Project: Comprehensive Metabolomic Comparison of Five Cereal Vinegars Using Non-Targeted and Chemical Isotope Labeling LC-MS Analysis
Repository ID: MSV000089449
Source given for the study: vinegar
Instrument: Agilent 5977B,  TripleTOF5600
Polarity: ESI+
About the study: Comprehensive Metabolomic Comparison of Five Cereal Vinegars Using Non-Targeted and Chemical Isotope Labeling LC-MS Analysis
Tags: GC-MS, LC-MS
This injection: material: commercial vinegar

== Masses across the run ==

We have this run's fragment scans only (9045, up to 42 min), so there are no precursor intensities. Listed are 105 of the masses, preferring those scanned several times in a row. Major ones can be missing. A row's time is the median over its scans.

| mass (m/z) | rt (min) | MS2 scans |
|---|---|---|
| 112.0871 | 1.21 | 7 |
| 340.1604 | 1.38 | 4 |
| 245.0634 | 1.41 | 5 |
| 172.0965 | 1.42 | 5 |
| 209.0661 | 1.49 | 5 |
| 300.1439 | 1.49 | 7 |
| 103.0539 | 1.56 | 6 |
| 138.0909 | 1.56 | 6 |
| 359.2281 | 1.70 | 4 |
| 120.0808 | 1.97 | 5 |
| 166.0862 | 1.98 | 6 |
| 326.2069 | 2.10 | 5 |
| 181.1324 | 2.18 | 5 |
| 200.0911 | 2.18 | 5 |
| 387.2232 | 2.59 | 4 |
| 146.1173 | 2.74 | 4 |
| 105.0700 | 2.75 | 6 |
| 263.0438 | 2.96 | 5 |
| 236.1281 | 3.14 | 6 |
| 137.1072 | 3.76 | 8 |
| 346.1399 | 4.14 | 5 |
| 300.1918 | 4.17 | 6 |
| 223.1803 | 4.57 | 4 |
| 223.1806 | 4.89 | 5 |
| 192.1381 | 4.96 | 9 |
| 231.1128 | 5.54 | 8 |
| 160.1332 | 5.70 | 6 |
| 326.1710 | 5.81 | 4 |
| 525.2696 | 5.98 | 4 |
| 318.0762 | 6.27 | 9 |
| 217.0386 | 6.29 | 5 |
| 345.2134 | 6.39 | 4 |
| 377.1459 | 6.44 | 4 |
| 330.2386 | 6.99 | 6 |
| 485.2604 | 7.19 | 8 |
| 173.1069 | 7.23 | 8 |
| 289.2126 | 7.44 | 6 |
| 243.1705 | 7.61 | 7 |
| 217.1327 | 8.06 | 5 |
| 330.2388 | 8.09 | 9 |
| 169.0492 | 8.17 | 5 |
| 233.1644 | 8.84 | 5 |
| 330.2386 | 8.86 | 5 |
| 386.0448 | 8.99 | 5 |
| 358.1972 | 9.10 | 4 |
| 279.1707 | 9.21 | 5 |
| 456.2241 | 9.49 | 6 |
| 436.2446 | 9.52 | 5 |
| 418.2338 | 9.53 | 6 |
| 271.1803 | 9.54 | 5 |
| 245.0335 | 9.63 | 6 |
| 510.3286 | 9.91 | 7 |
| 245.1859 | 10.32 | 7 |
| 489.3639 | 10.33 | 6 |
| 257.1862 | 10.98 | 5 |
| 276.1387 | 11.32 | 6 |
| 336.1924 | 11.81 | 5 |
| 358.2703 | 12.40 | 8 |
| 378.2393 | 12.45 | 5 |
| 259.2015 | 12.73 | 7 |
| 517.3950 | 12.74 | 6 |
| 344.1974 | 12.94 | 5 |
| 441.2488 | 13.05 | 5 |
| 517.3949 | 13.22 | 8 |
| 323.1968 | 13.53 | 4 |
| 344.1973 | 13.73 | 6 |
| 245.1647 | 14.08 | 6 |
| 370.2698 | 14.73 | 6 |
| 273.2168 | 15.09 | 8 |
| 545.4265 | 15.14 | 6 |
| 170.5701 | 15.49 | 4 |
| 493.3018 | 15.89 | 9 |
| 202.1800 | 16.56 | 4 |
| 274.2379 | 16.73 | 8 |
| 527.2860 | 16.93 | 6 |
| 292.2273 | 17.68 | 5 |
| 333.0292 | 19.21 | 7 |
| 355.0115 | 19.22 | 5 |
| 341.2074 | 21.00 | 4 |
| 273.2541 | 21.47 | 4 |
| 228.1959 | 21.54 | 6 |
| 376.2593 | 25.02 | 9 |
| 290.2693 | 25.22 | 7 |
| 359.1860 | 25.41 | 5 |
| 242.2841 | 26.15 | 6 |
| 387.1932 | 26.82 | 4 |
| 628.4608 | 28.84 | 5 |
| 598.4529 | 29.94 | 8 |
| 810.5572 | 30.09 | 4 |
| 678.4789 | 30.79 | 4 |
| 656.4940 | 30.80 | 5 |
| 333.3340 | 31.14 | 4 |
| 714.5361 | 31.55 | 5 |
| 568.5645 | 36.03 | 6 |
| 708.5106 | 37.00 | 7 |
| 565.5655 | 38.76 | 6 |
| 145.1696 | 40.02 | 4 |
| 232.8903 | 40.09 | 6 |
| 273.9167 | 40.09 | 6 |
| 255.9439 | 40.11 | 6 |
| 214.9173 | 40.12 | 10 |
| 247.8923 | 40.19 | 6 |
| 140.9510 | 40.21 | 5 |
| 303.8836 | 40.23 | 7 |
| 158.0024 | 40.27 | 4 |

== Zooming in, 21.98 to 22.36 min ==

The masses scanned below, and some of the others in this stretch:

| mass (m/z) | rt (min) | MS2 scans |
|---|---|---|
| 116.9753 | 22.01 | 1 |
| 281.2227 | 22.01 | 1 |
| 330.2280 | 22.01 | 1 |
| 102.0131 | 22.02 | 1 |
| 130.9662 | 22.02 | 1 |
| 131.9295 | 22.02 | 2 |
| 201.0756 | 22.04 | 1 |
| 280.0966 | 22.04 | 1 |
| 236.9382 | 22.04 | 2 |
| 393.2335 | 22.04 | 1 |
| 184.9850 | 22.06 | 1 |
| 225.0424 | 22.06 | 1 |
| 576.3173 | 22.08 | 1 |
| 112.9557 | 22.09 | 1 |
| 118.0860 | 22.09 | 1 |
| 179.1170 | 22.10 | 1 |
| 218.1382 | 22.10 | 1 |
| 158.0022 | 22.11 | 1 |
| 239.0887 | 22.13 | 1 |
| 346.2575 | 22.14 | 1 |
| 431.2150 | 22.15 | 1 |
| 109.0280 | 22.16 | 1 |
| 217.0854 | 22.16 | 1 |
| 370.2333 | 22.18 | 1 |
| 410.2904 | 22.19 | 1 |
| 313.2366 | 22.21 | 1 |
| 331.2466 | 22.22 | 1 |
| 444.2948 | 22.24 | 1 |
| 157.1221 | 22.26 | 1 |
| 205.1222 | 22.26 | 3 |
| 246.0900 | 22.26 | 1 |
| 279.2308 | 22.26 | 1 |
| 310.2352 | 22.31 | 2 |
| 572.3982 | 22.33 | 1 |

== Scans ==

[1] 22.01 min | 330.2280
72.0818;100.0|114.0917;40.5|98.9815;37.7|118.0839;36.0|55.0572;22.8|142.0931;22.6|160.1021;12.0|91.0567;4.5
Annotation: Likely formula C17H31NO5 ([M+H]+, ion C17H32NO5+). Confidence 0.74.
Annotated peaks: 114.0917: C6H12NO+ | 72.0818: C4H10N+
Ranked candidates for C17H31NO5 [M+H]+: 12-[(1-carboxy-2-methylpropyl)amino]-12-oxododecanoic acid, CC(C)C(NC(=O)CCCCCCCCCCC(=O)O)C(=O)O (in silico) 19% | other 81%

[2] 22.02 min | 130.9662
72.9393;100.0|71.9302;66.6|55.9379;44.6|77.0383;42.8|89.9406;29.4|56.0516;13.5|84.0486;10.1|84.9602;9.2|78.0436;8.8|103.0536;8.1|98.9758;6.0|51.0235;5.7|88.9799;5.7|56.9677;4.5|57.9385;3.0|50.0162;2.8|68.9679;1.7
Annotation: Reads as inorganic or metal-containing ion. Confidence 0.80.

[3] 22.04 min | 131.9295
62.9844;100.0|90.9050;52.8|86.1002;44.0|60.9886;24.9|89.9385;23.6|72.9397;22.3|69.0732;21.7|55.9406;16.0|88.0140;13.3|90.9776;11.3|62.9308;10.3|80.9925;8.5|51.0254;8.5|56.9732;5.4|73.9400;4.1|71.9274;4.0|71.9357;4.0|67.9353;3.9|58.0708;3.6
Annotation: Reads as inorganic or metal-containing ion. Confidence 0.80.

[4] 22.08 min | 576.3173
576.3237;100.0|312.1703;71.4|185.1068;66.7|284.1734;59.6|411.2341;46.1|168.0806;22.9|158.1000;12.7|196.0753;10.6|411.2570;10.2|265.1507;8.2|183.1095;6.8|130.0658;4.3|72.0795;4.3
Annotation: Likely formula C32H41N5O5 ([M+H]+, ion C32H42N5O5+). Confidence 0.95.
Annotated peaks: 576.3237: C32H42N5O5+ (precursor) | 411.2570: C27H31N4+ | 411.2341: C29H31O2+ | 312.1703: C18H22N3O2+ | 284.1734: C12H22N5O3+ | 265.1507: C9H21N4O5+ | 196.0753: C13H10NO+ | 185.1068: C12H13N2+ | 183.1095: C4H15N4O4+ | 168.0806: C12H10N+ | 130.0658: C9H8N+
Ranked candidates for C32H41N5O5 [M+H]+: CC(C)C(NC(=O)C(NC(=O)C1Cc2c([nH]c3ccccc23)CN1C)C(C)C)C(=O)NC(Cc1ccccc1)C(=O)O (in silico) 15% | other 85%

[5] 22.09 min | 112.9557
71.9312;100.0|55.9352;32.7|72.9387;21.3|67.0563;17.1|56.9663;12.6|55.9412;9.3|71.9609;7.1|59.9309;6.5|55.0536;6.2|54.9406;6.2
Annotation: Reads as inorganic or metal-containing ion. Confidence 0.80.

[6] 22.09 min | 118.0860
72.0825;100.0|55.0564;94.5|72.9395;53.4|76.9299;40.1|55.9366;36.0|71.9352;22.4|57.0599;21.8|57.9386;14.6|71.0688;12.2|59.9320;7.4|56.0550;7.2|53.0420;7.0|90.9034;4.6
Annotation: The ion is C5H12NO2+. Much of the strong signal is not assigned to this ion.

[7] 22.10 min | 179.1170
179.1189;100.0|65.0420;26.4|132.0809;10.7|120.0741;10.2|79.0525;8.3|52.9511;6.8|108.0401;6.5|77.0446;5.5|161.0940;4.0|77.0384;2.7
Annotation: Low-mass fragments fit 132.0809 C9H10N+, 77.0384 C6H5+. Formula: undetermined. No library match.

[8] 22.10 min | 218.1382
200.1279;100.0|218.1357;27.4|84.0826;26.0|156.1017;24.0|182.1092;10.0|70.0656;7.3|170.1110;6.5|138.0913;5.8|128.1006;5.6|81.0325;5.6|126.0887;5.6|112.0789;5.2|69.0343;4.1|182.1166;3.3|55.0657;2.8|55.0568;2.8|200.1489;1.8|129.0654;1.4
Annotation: The ion is C10H20NO4+. Confidence 1.00.
Annotated peaks: 200.1279: C10H18NO3+ (loss of H2O) | 156.1017: C8H14NO2+ (loss of C2H6O2) | 138.0913: C8H12NO+ | 81.0325: C5H5O+ | 70.0656: C4H8N+ | 69.0343: C4H5O+

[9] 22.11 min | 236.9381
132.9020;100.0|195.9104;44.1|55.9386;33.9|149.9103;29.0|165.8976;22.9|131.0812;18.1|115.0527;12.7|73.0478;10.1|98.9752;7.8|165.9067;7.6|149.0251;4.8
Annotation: Reads as inorganic or metal-containing ion. Confidence 0.80.

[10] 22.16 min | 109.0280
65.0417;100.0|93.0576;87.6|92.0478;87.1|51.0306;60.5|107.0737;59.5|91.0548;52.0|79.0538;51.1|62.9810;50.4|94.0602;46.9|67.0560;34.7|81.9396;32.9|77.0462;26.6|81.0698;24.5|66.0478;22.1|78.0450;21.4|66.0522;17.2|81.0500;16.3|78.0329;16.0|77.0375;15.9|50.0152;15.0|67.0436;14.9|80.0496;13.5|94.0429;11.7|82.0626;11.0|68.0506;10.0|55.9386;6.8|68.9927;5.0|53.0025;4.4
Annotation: Formula: undetermined. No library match.

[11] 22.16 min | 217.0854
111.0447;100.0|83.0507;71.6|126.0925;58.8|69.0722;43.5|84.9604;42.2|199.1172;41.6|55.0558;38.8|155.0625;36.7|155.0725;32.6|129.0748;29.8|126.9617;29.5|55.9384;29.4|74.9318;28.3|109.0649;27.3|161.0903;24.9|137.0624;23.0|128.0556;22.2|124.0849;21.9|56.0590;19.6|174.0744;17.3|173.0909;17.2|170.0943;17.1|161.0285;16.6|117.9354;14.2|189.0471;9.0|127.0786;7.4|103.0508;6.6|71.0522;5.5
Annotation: Ion formula probably C13H13O3+. Much of the strong signal is not assigned to this ion.

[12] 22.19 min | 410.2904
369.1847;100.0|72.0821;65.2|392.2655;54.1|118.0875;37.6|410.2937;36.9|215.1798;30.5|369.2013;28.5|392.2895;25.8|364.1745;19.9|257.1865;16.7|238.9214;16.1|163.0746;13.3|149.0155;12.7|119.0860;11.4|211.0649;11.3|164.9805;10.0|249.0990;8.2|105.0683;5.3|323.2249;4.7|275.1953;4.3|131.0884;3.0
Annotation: Low-mass fragments fit 119.0860 C9H11+, 118.0875 C5H12NO2+, 72.0821 C4H10N+. Formula: undetermined. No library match.

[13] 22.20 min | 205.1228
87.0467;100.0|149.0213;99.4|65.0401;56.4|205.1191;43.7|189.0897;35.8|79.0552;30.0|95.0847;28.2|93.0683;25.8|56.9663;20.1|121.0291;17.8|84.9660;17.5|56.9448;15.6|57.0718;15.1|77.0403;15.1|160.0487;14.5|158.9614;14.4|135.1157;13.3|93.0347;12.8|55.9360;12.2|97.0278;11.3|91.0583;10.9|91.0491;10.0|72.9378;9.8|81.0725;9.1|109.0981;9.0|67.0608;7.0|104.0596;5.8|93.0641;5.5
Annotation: The ion is C13H17O2+. A better scan would help confirm this. Much of the strong signal is not assigned to this ion.

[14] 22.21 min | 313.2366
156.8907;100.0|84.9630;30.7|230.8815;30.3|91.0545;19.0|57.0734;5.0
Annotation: Ion formula probably C18H33O4+. Much of the strong signal is not assigned to this ion.

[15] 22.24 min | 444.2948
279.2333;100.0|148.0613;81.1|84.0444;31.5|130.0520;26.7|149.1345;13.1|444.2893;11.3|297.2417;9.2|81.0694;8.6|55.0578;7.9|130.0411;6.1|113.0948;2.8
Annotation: Likely formula C23H41NO7 ([M+H]+, ion C23H42NO7+). Confidence 0.86. Likely class: Carboxylic acids and derivatives.
Annotated peaks: 297.2417: C18H33O3+ | 279.2333: C18H31O2+ | 148.0613: C5H10NO4+ | 84.0444: C4H6NO+ | 81.0694: C6H9+
Ranked candidates for C23H41NO7 [M+H]+: 2-(17-carboxyheptadecanoylamino)pentanedioic acid, O=C(O)CCCCCCCCCCCCCCCCC(=O)NC(CCC(=O)O)C(=O)O 52% | other 48%

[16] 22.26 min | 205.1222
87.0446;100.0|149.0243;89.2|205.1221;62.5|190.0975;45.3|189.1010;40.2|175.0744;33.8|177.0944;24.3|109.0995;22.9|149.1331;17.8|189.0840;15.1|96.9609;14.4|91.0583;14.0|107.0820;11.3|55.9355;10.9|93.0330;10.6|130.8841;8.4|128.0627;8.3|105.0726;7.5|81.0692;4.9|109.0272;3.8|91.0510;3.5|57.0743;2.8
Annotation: Ion formula probably C13H17O2+.

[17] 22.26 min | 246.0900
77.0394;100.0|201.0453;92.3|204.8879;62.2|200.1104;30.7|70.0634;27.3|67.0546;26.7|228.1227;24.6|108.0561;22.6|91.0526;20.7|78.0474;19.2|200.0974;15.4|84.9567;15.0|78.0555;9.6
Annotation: Low-mass fragments fit 78.0555 C2H8NO2+, 77.0394 C6H5+, 67.0546 C5H7+. Formula: undetermined. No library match.

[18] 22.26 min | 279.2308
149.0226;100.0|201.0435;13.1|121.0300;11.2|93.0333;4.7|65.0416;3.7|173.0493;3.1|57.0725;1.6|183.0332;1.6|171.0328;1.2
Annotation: Ion formula probably C18H31O2+. This spectrum alone may not be enough to confirm it. Much of the strong signal is not assigned to this ion.

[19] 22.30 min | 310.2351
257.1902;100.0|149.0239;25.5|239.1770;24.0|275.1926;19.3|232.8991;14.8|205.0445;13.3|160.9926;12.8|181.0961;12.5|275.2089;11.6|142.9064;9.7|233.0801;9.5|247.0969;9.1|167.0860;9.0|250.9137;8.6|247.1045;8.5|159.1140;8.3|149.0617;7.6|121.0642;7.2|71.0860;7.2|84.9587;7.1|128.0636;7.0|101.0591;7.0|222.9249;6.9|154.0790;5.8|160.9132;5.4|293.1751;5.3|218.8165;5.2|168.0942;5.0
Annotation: Low-mass fragments fit 71.0860 C5H11+. Formula candidates: C18H32NO3+, score 0.09. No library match.

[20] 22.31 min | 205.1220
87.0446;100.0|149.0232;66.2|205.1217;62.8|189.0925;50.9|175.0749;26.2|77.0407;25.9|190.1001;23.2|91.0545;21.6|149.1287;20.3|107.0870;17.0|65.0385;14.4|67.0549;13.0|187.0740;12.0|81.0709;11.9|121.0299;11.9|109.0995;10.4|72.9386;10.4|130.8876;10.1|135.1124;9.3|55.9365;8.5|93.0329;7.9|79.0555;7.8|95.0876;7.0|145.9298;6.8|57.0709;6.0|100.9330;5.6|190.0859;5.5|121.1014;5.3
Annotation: Likely formula C13H16O2 ([M+H]+, ion C13H17O2+). Confidence 0.73.
Annotated peaks: 205.1217: C13H17O2+ (precursor) | 190.1001: C12H14O2+• | 189.0925: C12H13O2+ (loss of CH4) | 175.0749: C11H11O2+ (loss of C2H6) | 121.1014: C9H13+ (loss of C4H4O2) | 93.0329: C6H5O+ | 91.0545: C7H7+ | 87.0446: C4H7O2+ | 81.0709: C6H9+ | 79.0555: C6H7+ | 67.0549: C5H7+ | 65.0385: C5H5+ | 57.0709: C4H9+
Ranked candidates for C13H16O2 [M+H]+: Benzyl 2,3-dimethyl-2-butenoate, CC(C)=C(C)C(=O)OCc1ccccc1 10% | 3-Hexenyl benzoate, CCC=CCCOC(=O)c1ccccc1 9% | 3-phenylpropyl (E)-but-2-enoate, CC=CC(=O)OCCCc1ccccc1 4% | other 77%

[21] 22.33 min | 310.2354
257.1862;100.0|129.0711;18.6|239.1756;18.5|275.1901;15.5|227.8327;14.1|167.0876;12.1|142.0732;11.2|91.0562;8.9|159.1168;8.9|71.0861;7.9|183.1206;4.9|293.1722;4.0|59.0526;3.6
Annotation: Low-mass fragments fit 71.0861 C5H11+. Formula: undetermined. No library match.

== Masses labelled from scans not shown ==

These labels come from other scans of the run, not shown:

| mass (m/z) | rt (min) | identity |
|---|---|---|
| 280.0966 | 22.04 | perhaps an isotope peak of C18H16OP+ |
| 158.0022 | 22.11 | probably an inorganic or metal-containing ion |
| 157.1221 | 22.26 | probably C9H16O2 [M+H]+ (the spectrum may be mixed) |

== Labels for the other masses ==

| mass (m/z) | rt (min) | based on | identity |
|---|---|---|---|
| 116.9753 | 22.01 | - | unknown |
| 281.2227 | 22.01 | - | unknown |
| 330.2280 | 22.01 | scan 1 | probably C17H31NO5 [M+H]+ |
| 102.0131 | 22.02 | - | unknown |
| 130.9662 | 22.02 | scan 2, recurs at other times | probably an inorganic or metal-containing ion (perhaps background, or a peak's tail) |
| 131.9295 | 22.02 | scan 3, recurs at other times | probably an inorganic or metal-containing ion (perhaps background, or a peak's tail) |
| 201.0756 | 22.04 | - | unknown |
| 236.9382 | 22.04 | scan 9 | probably an inorganic or metal-containing ion |
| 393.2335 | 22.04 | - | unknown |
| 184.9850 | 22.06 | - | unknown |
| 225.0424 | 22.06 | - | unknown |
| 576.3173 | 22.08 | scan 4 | probably C32H41N5O5 [M+H]+ |
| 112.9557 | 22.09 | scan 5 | probably an inorganic or metal-containing ion |
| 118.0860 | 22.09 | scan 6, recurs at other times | probably C5H12NO2+ (the spectrum may be mixed) (perhaps background, or a peak's tail) |
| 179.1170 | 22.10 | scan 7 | unknown |
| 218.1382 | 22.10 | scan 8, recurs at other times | C10H20NO4+ (perhaps background, or a peak's tail) |
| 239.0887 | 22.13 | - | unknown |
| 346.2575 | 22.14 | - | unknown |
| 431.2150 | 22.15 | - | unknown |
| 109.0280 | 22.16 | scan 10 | unknown |
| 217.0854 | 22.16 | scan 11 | tentatively C13H13O3+ (the spectrum may be mixed) |
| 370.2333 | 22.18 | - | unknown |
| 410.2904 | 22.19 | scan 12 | unknown |
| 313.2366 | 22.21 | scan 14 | tentatively C18H33O4+ (the spectrum may be mixed) |
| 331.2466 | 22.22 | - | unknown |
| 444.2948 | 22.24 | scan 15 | probably C23H41NO7 [M+H]+ |
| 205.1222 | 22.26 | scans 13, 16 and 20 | probably C13H16O2 [M+H]+ |
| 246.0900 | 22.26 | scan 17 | unknown |
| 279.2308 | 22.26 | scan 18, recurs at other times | tentatively C18H31O2+ (the spectrum may be mixed) (perhaps background, or a peak's tail) |
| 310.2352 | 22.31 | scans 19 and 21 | unknown |
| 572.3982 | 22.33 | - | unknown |